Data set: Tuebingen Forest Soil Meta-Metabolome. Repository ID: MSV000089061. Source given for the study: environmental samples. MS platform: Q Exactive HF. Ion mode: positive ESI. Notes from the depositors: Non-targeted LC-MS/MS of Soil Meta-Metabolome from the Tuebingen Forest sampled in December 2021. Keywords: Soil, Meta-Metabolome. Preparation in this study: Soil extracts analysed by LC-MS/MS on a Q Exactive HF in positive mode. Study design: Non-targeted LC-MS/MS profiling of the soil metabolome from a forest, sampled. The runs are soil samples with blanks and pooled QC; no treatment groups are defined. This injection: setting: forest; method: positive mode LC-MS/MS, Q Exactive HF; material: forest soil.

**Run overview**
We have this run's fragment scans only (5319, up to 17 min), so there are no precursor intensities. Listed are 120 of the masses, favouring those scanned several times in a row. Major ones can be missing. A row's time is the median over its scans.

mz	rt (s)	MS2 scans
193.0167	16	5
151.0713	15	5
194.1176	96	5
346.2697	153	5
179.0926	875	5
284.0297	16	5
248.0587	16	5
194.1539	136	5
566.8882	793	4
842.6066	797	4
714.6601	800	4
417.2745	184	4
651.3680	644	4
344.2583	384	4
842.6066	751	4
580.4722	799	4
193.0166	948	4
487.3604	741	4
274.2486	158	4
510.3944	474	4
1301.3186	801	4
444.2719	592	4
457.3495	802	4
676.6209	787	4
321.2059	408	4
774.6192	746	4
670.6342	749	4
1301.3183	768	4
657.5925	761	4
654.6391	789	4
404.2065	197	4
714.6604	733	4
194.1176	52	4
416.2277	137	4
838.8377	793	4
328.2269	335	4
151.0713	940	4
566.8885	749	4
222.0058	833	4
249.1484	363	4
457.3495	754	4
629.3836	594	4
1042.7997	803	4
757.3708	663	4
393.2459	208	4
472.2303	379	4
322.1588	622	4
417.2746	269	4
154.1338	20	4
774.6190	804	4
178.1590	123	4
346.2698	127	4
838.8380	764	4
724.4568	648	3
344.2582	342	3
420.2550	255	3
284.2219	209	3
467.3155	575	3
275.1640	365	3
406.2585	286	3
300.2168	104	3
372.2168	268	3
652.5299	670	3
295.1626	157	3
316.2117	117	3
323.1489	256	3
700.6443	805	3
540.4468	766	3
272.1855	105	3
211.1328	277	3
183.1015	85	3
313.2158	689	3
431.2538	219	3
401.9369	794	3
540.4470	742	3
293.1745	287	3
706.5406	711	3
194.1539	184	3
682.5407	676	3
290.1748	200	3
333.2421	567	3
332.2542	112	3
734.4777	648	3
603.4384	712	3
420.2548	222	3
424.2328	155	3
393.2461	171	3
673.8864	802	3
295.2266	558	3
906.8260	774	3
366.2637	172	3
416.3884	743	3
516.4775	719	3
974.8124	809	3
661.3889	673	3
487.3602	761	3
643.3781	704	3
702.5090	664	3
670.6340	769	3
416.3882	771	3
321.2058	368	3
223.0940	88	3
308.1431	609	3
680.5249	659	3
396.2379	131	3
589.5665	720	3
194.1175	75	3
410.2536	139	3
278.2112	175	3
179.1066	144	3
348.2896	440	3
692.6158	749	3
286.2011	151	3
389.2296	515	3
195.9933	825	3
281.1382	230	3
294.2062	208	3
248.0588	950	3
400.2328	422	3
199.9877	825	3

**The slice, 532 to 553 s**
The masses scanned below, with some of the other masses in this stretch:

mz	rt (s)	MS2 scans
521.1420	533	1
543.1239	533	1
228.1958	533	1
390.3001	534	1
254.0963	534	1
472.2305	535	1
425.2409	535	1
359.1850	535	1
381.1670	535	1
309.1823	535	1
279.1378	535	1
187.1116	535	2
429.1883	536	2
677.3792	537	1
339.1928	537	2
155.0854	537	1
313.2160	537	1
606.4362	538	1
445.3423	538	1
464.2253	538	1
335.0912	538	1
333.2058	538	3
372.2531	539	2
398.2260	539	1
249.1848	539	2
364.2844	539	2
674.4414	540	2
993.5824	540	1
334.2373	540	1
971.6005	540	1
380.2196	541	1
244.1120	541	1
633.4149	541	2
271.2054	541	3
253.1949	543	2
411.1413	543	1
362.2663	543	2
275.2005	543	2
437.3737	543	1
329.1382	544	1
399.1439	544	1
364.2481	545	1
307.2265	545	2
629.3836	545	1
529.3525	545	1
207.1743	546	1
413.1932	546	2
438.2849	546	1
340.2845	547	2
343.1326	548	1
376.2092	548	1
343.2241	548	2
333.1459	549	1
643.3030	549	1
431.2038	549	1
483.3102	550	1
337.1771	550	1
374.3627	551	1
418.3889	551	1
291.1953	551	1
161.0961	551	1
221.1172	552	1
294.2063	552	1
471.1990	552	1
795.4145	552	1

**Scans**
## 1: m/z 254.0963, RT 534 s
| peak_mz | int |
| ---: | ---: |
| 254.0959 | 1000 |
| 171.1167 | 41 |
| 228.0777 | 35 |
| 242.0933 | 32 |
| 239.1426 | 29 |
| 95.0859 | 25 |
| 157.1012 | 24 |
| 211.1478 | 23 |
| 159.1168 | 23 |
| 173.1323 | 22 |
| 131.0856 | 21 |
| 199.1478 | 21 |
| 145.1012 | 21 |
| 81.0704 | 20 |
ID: Fragments with one fitting formula: 95.0859 C7H11+, 81.0704 C6H9+.

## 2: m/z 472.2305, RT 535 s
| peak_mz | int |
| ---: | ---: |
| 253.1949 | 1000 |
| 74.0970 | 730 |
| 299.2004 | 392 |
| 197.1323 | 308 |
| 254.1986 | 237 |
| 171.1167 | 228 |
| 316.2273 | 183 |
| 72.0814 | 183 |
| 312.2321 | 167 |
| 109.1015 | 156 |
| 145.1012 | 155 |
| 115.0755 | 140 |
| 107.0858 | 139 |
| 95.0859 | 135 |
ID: Fragments with one fitting formula: 171.1167 C13H15+, 115.0755 C6H11O2+, 109.1015 C8H13+, 107.0858 C8H11+, 95.0859 C7H11+, 74.0970 C4H12N+. Formula candidates: C24H35NNaO7+ 0.16.

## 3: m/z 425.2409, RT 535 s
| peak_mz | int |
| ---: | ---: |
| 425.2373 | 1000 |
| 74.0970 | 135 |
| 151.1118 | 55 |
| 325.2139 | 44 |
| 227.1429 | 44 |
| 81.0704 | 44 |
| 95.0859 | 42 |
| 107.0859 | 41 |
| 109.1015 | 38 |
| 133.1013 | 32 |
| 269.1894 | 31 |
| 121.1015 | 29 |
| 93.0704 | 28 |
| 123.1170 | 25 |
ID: Fragments with one fitting formula: 151.1118 C10H15O+, 109.1015 C8H13+, 107.0859 C8H11+, 95.0859 C7H11+, 93.0704 C7H9+, 81.0704 C6H9+.

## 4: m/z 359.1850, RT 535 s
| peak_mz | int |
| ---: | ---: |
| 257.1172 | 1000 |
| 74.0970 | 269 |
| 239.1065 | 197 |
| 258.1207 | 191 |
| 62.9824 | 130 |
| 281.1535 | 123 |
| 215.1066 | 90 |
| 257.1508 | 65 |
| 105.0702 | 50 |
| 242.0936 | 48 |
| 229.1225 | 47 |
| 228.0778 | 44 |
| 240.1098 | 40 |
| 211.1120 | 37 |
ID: Ion C21H27O5+, likely [M+H]+ of C21H26O5; structure open.
Annotated peaks:
  105.0702 C8H9+
  215.1066 C14H15O2+
  229.1225 C15H17O2+
  239.1065 C16H15O2+
  257.1172 C16H17O3+
  281.1535 C19H21O2+ loss of C2H6O3

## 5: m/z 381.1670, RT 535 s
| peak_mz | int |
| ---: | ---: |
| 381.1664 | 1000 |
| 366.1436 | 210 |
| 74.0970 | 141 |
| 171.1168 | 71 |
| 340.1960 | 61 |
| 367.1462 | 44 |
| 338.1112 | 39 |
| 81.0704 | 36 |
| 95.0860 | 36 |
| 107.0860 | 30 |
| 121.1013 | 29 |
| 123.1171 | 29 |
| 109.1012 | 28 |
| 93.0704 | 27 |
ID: Elutes with scan 4, and the two masses fit one molecule, C21H26O5, as [M+H]+ there and [M+Na]+ here. That would make the ion C21H26NaO5+.
Annotated peaks:
  81.0704 C6H9+
  93.0704 C7H9+
  95.0860 C7H11+
  107.0860 C8H11+
  109.1012 C8H13+
  171.1168 C13H15+
  366.1436 C20H23NaO5+•
  381.1664 C21H26NaO5+ precursor

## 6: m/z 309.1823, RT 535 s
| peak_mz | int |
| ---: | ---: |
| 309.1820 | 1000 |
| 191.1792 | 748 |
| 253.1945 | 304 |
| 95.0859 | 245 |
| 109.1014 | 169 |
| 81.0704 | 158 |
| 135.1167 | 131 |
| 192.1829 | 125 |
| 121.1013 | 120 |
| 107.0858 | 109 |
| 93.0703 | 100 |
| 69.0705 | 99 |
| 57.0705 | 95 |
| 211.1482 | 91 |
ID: Ion formula C19H26NaO2+; adduct and structure open. Another ion of the same compound would help confirm this.
Annotated peaks:
  57.0705 C4H9+
  69.0705 C5H9+
  81.0704 C6H9+
  93.0703 C7H9+
  95.0859 C7H11+
  107.0858 C8H11+
  109.1014 C8H13+
  191.1792 C14H23+
  211.1482 C16H19+ loss of C3H7NaO2
  309.1820 C19H26NaO2+ precursor

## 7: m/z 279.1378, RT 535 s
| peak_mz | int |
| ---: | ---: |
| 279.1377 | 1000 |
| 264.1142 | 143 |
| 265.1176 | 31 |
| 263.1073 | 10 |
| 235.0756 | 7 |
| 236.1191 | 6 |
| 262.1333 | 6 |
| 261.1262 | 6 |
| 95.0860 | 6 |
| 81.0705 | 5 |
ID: Ion formula C19H19O2+; adduct and structure open.
Annotated peaks:
  235.0756 C16H11O2+ loss of C3H8
  263.1073 C18H15O2+ loss of CH4
  264.1142 C18H16O2+•
  279.1377 C19H19O2+ precursor

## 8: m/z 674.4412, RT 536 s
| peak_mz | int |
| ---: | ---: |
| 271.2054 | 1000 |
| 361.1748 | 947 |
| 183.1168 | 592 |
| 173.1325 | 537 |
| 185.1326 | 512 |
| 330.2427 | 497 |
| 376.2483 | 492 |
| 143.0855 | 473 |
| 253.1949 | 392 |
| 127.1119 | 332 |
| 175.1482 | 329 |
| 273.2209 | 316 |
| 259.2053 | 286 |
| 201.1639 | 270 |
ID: Ion formula C42H60NO6+; adduct and structure open. Another ion of the same compound would help confirm this.
Annotated peaks:
  127.1119 C8H15O+
  143.0855 C11H11+
  175.1482 C13H19+
  183.1168 C14H15+
  185.1326 C14H17+
  201.1639 C15H21+
  253.1949 C19H25+
  259.2053 C18H27O+
  271.2054 C19H27O+
  273.2209 C19H29O+
  330.2427 C21H32NO2+
  376.2483 C22H34NO4+

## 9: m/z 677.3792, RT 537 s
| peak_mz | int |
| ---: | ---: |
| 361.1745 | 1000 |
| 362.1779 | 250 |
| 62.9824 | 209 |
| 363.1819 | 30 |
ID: Formula candidates: C39H53N2O8+ 0.13.

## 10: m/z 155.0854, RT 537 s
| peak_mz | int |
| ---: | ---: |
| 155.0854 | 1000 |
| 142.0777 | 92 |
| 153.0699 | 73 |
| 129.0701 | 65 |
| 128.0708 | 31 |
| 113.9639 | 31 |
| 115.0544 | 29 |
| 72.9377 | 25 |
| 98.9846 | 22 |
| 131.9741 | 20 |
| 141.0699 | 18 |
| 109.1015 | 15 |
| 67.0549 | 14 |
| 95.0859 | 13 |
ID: Ion formula C12H11+; adduct and structure open.

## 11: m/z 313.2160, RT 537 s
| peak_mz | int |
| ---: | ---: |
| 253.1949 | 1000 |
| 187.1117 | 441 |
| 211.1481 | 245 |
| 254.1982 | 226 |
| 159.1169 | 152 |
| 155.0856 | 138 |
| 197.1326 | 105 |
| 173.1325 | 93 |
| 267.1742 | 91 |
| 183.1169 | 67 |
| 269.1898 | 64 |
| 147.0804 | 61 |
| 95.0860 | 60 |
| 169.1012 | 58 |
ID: Ion formula C21H29O2+; adduct and structure open.
Annotated peaks:
  95.0860 C7H11+
  147.0804 C10H11O+
  155.0856 C12H11+
  169.1012 C13H13+
  183.1169 C14H15+
  187.1117 C13H15O+
  197.1326 C15H17+
  211.1481 C16H19+
  253.1949 C19H25+ loss of C2H4O2
  267.1742 C19H23O+ loss of C2H6O
  269.1898 C19H25O+ loss of C2H4O
Chance of each structure:
  COC(=O)C1(C)CCCC2(C)c3ccc(C(C)C)cc3C(O)CC12 as [M+H-H2O]+ 0.14
  COC1CC2C(C)(C(=O)O)CCCC2(C)c2ccc(C(C)C)cc21 as [M+H-H2O]+ 0.04
  COC(=O)C12CCCC(C)(C)C1C=Cc1cc(C(C)C)ccc12 as [M+H]+ 0.04
  other 0.78

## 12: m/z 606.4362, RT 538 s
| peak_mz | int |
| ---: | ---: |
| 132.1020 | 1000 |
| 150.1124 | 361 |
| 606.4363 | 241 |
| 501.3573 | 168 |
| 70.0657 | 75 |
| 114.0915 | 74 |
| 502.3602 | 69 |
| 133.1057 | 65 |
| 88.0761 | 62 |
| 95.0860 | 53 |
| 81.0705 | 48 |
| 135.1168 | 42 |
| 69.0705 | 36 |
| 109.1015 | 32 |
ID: Best ion formula, uncertain: C35H60NO7+.
Annotated peaks:
  70.0657 C4H8N+
  81.0705 C6H9+
  88.0761 C4H10NO+
  95.0860 C7H11+
  114.0915 C6H12NO+
  132.1020 C6H14NO2+
  150.1124 C6H16NO3+
  501.3573 C31H49O5+
  606.4363 C35H60NO7+ precursor

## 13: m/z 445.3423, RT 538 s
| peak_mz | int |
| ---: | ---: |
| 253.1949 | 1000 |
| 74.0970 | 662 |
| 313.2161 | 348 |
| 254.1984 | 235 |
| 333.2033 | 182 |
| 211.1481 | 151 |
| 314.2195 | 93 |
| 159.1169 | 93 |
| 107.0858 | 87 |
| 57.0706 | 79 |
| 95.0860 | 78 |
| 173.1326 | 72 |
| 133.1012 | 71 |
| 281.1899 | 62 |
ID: Fragments with one fitting formula: 107.0858 C8H11+, 95.0860 C7H11+.

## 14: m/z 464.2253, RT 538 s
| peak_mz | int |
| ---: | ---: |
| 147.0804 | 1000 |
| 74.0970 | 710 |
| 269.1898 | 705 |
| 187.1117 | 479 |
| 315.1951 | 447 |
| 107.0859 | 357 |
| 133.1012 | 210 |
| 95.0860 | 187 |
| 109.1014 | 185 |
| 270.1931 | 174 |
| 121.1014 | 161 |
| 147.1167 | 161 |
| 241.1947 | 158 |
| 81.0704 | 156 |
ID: Fragments with one fitting formula: 147.0804 C10H11O+, 109.1014 C8H13+, 107.0859 C8H11+, 95.0860 C7H11+, 81.0704 C6H9+. Formula candidates: C28H34NO3S+ 0.28; C22H35NNaO8+ 0.17.

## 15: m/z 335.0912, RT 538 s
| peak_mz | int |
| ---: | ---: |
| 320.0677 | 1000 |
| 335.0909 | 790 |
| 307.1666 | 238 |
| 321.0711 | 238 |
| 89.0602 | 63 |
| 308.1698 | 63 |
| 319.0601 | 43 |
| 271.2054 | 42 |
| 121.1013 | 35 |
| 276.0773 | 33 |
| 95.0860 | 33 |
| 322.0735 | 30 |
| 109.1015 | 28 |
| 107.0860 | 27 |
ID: Best ion formula, uncertain: C20H15O5+.
Annotated peaks:
  319.0601 C19H11O5+ loss of CH4
  320.0677 C19H12O5+•
  335.0909 C20H15O5+ precursor

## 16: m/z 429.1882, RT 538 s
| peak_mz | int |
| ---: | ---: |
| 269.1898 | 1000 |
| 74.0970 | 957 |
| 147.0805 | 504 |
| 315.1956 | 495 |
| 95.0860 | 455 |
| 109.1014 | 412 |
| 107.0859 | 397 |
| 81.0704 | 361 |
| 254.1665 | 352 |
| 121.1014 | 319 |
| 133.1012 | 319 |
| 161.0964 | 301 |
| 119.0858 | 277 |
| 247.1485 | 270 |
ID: Ion C22H30NaO7+, likely [M+Na]+ of C22H30O7; structure open. A better scan would help confirm this.
Annotated peaks:
  81.0704 C6H9+
  95.0860 C7H11+
  107.0859 C8H11+
  109.1014 C8H13+
  119.0858 C9H11+
  147.0805 C10H11O+
  161.0964 C11H13O+
  247.1485 C19H19+
  254.1665 C18H22O+•
  269.1898 C19H25O+
  315.1956 C20H27O3+

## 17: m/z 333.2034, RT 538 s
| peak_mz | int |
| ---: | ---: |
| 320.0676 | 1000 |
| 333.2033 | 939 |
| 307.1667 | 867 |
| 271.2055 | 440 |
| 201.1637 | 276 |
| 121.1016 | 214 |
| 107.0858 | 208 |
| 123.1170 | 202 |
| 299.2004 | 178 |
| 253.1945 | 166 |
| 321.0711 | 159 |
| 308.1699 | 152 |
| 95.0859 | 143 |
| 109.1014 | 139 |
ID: Best ion formula, uncertain: C18H30NaO4+. Another ion of the same compound would help confirm this.

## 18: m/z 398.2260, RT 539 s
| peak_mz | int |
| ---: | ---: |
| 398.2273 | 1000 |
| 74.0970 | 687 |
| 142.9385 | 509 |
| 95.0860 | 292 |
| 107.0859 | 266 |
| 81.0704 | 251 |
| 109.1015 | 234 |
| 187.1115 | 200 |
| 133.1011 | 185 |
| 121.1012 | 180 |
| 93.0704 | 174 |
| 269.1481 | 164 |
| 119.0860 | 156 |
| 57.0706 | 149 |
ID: Fragments with one fitting formula: 119.0860 C9H11+, 109.1015 C8H13+, 107.0859 C8H11+, 95.0860 C7H11+, 93.0704 C7H9+, 81.0704 C6H9+.

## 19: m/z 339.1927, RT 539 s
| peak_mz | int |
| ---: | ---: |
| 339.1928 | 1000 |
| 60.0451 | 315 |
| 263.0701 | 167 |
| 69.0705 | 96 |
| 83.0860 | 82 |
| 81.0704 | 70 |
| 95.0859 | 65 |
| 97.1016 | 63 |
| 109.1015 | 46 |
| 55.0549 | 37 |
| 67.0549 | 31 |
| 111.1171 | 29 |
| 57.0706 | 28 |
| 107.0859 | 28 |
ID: Ion C20H28NaO3+, likely [M+Na]+ of C20H28O3; structure open.

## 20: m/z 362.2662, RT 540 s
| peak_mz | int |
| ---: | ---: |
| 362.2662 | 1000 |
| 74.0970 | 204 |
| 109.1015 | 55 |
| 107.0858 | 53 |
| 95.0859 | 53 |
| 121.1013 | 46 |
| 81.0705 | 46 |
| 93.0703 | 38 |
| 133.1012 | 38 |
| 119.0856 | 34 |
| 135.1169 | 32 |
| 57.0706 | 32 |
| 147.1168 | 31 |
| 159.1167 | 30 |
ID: Ion C20H37NNaO3+, likely [M+Na]+ of C20H37NO3; structure open. Another ion of the same compound would help confirm this.
Annotated peaks:
  57.0706 C4H9+
  74.0970 C4H12N+
  81.0705 C6H9+
  93.0703 C7H9+
  95.0859 C7H11+
  107.0858 C8H11+
  109.1015 C8H13+
  119.0856 C9H11+
  362.2662 C20H37NNaO3+ precursor

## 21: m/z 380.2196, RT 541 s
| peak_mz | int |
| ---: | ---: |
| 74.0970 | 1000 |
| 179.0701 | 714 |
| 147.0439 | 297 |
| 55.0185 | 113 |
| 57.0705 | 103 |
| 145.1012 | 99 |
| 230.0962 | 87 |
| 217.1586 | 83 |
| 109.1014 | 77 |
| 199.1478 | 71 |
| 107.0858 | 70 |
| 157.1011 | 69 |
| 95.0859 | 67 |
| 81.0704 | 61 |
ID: Ion formula C22H31NNaO3+; adduct and structure open. Another ion of the same compound would help confirm this.
Annotated peaks:
  55.0185 C3H3O+
  57.0705 C4H9+
  74.0970 C4H12N+
  81.0704 C6H9+
  95.0859 C7H11+
  107.0858 C8H11+
  109.1014 C8H13+
  147.0439 C9H7O2+
  157.1011 C12H13+
  179.0701 C10H11O3+
  199.1478 C15H19+
  217.1586 C15H21O+

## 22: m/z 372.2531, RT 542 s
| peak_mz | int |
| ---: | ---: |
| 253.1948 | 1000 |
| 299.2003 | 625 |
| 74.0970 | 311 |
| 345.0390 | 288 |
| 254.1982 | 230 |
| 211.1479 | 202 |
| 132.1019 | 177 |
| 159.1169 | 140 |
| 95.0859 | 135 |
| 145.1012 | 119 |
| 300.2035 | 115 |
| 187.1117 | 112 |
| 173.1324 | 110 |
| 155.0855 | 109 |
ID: Best ion formula, uncertain: C23H34NO3+.
Annotated peaks:
  74.0970 C4H12N+
  95.0859 C7H11+
  132.1019 C6H14NO2+
  155.0855 C12H11+
  187.1117 C13H15O+
  211.1479 C16H19+
  253.1948 C19H25+
  299.2003 C20H27O2+ loss of C3H7NO

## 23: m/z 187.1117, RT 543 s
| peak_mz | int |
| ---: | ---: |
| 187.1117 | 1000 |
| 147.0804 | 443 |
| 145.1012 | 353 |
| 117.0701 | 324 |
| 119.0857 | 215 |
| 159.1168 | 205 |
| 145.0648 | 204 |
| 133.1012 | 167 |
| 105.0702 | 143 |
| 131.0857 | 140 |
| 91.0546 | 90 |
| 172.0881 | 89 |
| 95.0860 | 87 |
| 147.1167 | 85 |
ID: Ion formula C13H15O+; adduct and structure open.
Annotated peaks:
  91.0546 C7H7+ loss of C6H8O
  95.0860 C7H11+ loss of C6H4O
  105.0702 C8H9+ loss of C5H6O
  117.0701 C9H9+ loss of C4H6O
  119.0857 C9H11+ loss of C4H4O
  145.0648 C10H9O+ loss of C3H6
  147.0804 C10H11O+ loss of C3H4
  172.0881 C12H12O+•
  187.1117 C13H15O+ precursor

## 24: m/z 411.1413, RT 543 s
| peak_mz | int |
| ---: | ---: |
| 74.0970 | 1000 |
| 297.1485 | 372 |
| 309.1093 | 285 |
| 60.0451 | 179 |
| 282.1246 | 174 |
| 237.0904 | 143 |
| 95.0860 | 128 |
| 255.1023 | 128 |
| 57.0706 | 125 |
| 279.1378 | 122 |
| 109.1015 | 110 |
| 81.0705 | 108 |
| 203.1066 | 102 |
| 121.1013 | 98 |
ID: Fragments with one fitting formula: 109.1015 C8H13+, 95.0860 C7H11+, 81.0705 C6H9+, 74.0970 C4H12N+.

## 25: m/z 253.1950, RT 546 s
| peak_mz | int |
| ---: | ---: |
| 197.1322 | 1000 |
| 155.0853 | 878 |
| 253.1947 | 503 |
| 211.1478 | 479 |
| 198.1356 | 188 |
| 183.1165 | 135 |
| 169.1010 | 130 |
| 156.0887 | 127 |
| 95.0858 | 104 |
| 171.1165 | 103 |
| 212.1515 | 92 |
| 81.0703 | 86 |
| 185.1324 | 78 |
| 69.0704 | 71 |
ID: Ion formula C19H25+; adduct and structure open.
Annotated peaks:
  69.0704 C5H9+
  81.0703 C6H9+
  95.0858 C7H11+
  155.0853 C12H11+ loss of C7H14
  169.1010 C13H13+ loss of C6H12
  171.1165 C13H15+ loss of C6H10
  183.1165 C14H15+ loss of C5H10
  185.1324 C14H17+ loss of C5H8
  197.1322 C15H17+ loss of C4H8
  211.1478 C16H19+ loss of C3H6
  253.1947 C19H25+ precursor

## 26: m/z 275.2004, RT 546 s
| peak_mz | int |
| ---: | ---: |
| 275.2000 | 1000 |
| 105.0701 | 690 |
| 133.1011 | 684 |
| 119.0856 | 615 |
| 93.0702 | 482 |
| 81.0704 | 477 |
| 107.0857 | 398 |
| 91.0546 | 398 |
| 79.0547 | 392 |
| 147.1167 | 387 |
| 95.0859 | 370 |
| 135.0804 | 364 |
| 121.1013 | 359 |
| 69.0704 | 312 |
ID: Ion formula C18H27O2+; adduct and structure open. Class: Fatty Acyls.
Annotated peaks:
  69.0704 C5H9+
  79.0547 C6H7+
  81.0704 C6H9+
  91.0546 C7H7+
  93.0702 C7H9+
  95.0859 C7H11+
  105.0701 C8H9+
  107.0857 C8H11+
  119.0856 C9H11+
  135.0804 C9H11O+
  275.2000 C18H27O2+ precursor

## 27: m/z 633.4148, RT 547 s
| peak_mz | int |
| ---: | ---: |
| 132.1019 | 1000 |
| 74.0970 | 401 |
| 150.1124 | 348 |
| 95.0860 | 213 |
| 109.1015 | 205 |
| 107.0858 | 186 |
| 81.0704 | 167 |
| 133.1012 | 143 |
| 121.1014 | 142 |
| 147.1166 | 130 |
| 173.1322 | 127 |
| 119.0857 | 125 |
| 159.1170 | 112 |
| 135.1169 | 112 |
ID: Comes out with scan 19, and together they fit one molecule, C20H28O3, as [M+Na]+ there and [2M+H]+ here. So this ion is probably C40H57O6+.
Annotated peaks:
  81.0704 C6H9+
  95.0860 C7H11+
  107.0858 C8H11+
  109.1015 C8H13+
  119.0857 C9H11+
Chance of each structure for C20H28O3 [2M+H]+:
  CC(C)(O)c1ccc2c(c1)CCC1C(C)(C(=O)O)CCCC21C 0.23
  CC(C)c1ccc2c(c1)C(O)CC1C(C)(C(=O)O)CCCC21C 0.04
  other 0.73

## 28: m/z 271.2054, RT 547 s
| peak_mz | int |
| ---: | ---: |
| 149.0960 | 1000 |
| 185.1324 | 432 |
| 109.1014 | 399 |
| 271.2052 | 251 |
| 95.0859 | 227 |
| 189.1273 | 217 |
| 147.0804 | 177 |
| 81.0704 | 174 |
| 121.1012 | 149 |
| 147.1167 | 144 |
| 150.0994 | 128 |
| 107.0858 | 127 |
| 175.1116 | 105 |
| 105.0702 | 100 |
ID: Ion formula C19H27O+; adduct and structure open.
Annotated peaks:
  81.0704 C6H9+
  95.0859 C7H11+
  105.0702 C8H9+
  107.0858 C8H11+
  109.1014 C8H13+
  147.0804 C10H11O+
  175.1116 C12H15O+ loss of C7H12
  185.1324 C14H17+ loss of C5H10O
  189.1273 C13H17O+ loss of C6H10
  271.2052 C19H27O+ precursor

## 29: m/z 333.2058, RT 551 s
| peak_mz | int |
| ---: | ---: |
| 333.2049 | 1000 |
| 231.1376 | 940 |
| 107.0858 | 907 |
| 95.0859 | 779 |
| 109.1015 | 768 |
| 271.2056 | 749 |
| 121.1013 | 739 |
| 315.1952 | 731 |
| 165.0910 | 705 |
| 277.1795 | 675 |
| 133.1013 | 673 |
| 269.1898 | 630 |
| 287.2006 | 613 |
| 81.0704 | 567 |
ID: Ion formula C20H29O4+; adduct and structure open.
Annotated peaks:
  81.0704 C6H9+
  95.0859 C7H11+
  107.0858 C8H11+
  109.1015 C8H13+
  165.0910 C10H13O2+
  231.1376 C15H19O2+
  269.1898 C19H25O+ loss of CH2O2 + H2O
  271.2056 C19H27O+ loss of CH2O3
  277.1795 C17H25O3+ loss of C3H4O
  287.2006 C19H27O2+ loss of CH2O2
  315.1952 C20H27O3+ loss of H2O
  333.2049 C20H29O4+ precursor

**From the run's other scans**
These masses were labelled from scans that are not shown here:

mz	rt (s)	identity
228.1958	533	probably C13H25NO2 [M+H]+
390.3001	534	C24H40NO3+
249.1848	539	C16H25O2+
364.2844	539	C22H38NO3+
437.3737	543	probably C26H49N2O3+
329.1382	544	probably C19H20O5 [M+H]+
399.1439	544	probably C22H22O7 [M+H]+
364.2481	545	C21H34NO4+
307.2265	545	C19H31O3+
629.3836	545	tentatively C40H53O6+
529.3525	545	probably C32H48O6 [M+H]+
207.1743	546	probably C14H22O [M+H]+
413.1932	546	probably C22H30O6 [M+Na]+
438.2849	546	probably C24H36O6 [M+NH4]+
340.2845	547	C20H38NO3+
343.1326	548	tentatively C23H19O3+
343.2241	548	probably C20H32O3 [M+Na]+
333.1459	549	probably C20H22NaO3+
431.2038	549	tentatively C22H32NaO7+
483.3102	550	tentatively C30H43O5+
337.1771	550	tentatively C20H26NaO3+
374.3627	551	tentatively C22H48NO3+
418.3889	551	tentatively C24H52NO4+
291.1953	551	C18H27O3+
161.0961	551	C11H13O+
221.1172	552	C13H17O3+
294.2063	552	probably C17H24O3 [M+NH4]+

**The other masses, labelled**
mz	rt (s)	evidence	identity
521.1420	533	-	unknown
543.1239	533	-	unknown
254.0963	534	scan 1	unknown
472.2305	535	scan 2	unknown
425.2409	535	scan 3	unknown
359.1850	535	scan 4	probably C21H26O5 [M+H]+
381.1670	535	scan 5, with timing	probably [M+Na]+ of the molecule that gives 359.1850 (C21H26O5)
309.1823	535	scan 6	probably C19H26NaO2+
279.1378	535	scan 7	C19H19O2+
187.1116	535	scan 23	C13H15O+
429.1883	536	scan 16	probably C22H30O7 [M+Na]+
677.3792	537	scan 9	unknown
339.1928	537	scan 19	probably C20H28O3 [M+Na]+
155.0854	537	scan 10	probably C12H11+
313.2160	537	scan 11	C21H29O2+
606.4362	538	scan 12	tentatively C35H60NO7+
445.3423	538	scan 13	unknown
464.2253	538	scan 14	unknown
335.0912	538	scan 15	tentatively C20H15O5+
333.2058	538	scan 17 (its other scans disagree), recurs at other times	tentatively C18H30NaO4+ (perhaps background, or a peak's tail)
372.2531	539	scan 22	tentatively C23H34NO3+
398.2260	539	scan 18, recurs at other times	unknown (perhaps background, or a peak's tail)
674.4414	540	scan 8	probably C42H60NO6+
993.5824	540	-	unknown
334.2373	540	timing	probably [M+NH4]+ of the molecule that gives 339.1928 (C20H28O3)
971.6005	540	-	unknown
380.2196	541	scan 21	probably C22H31NNaO3+
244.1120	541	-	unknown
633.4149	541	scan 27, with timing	probably [2M+H]+ of the molecule that gives 339.1928 (C20H28O3)
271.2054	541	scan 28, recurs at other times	C19H27O+ (perhaps background, or a peak's tail)
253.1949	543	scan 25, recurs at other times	C19H25+ (perhaps background, or a peak's tail)
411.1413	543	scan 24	unknown
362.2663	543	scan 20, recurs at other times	probably C20H37NO3 [M+Na]+ (perhaps background, or a peak's tail)
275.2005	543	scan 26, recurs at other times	C18H27O2+ (perhaps background, or a peak's tail)
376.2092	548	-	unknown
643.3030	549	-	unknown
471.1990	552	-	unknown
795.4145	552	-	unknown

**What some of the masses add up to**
- At 535 s, 2 masses probably come from one molecule, C21H26O5: 359.1850 [M+H]+ and 381.1670 [M+Na]+.
- At 537 s, 3 masses probably come from one molecule, C20H28O3: 339.1928 [M+Na]+, 334.2373 [M+NH4]+ and 633.4149 [2M+H]+.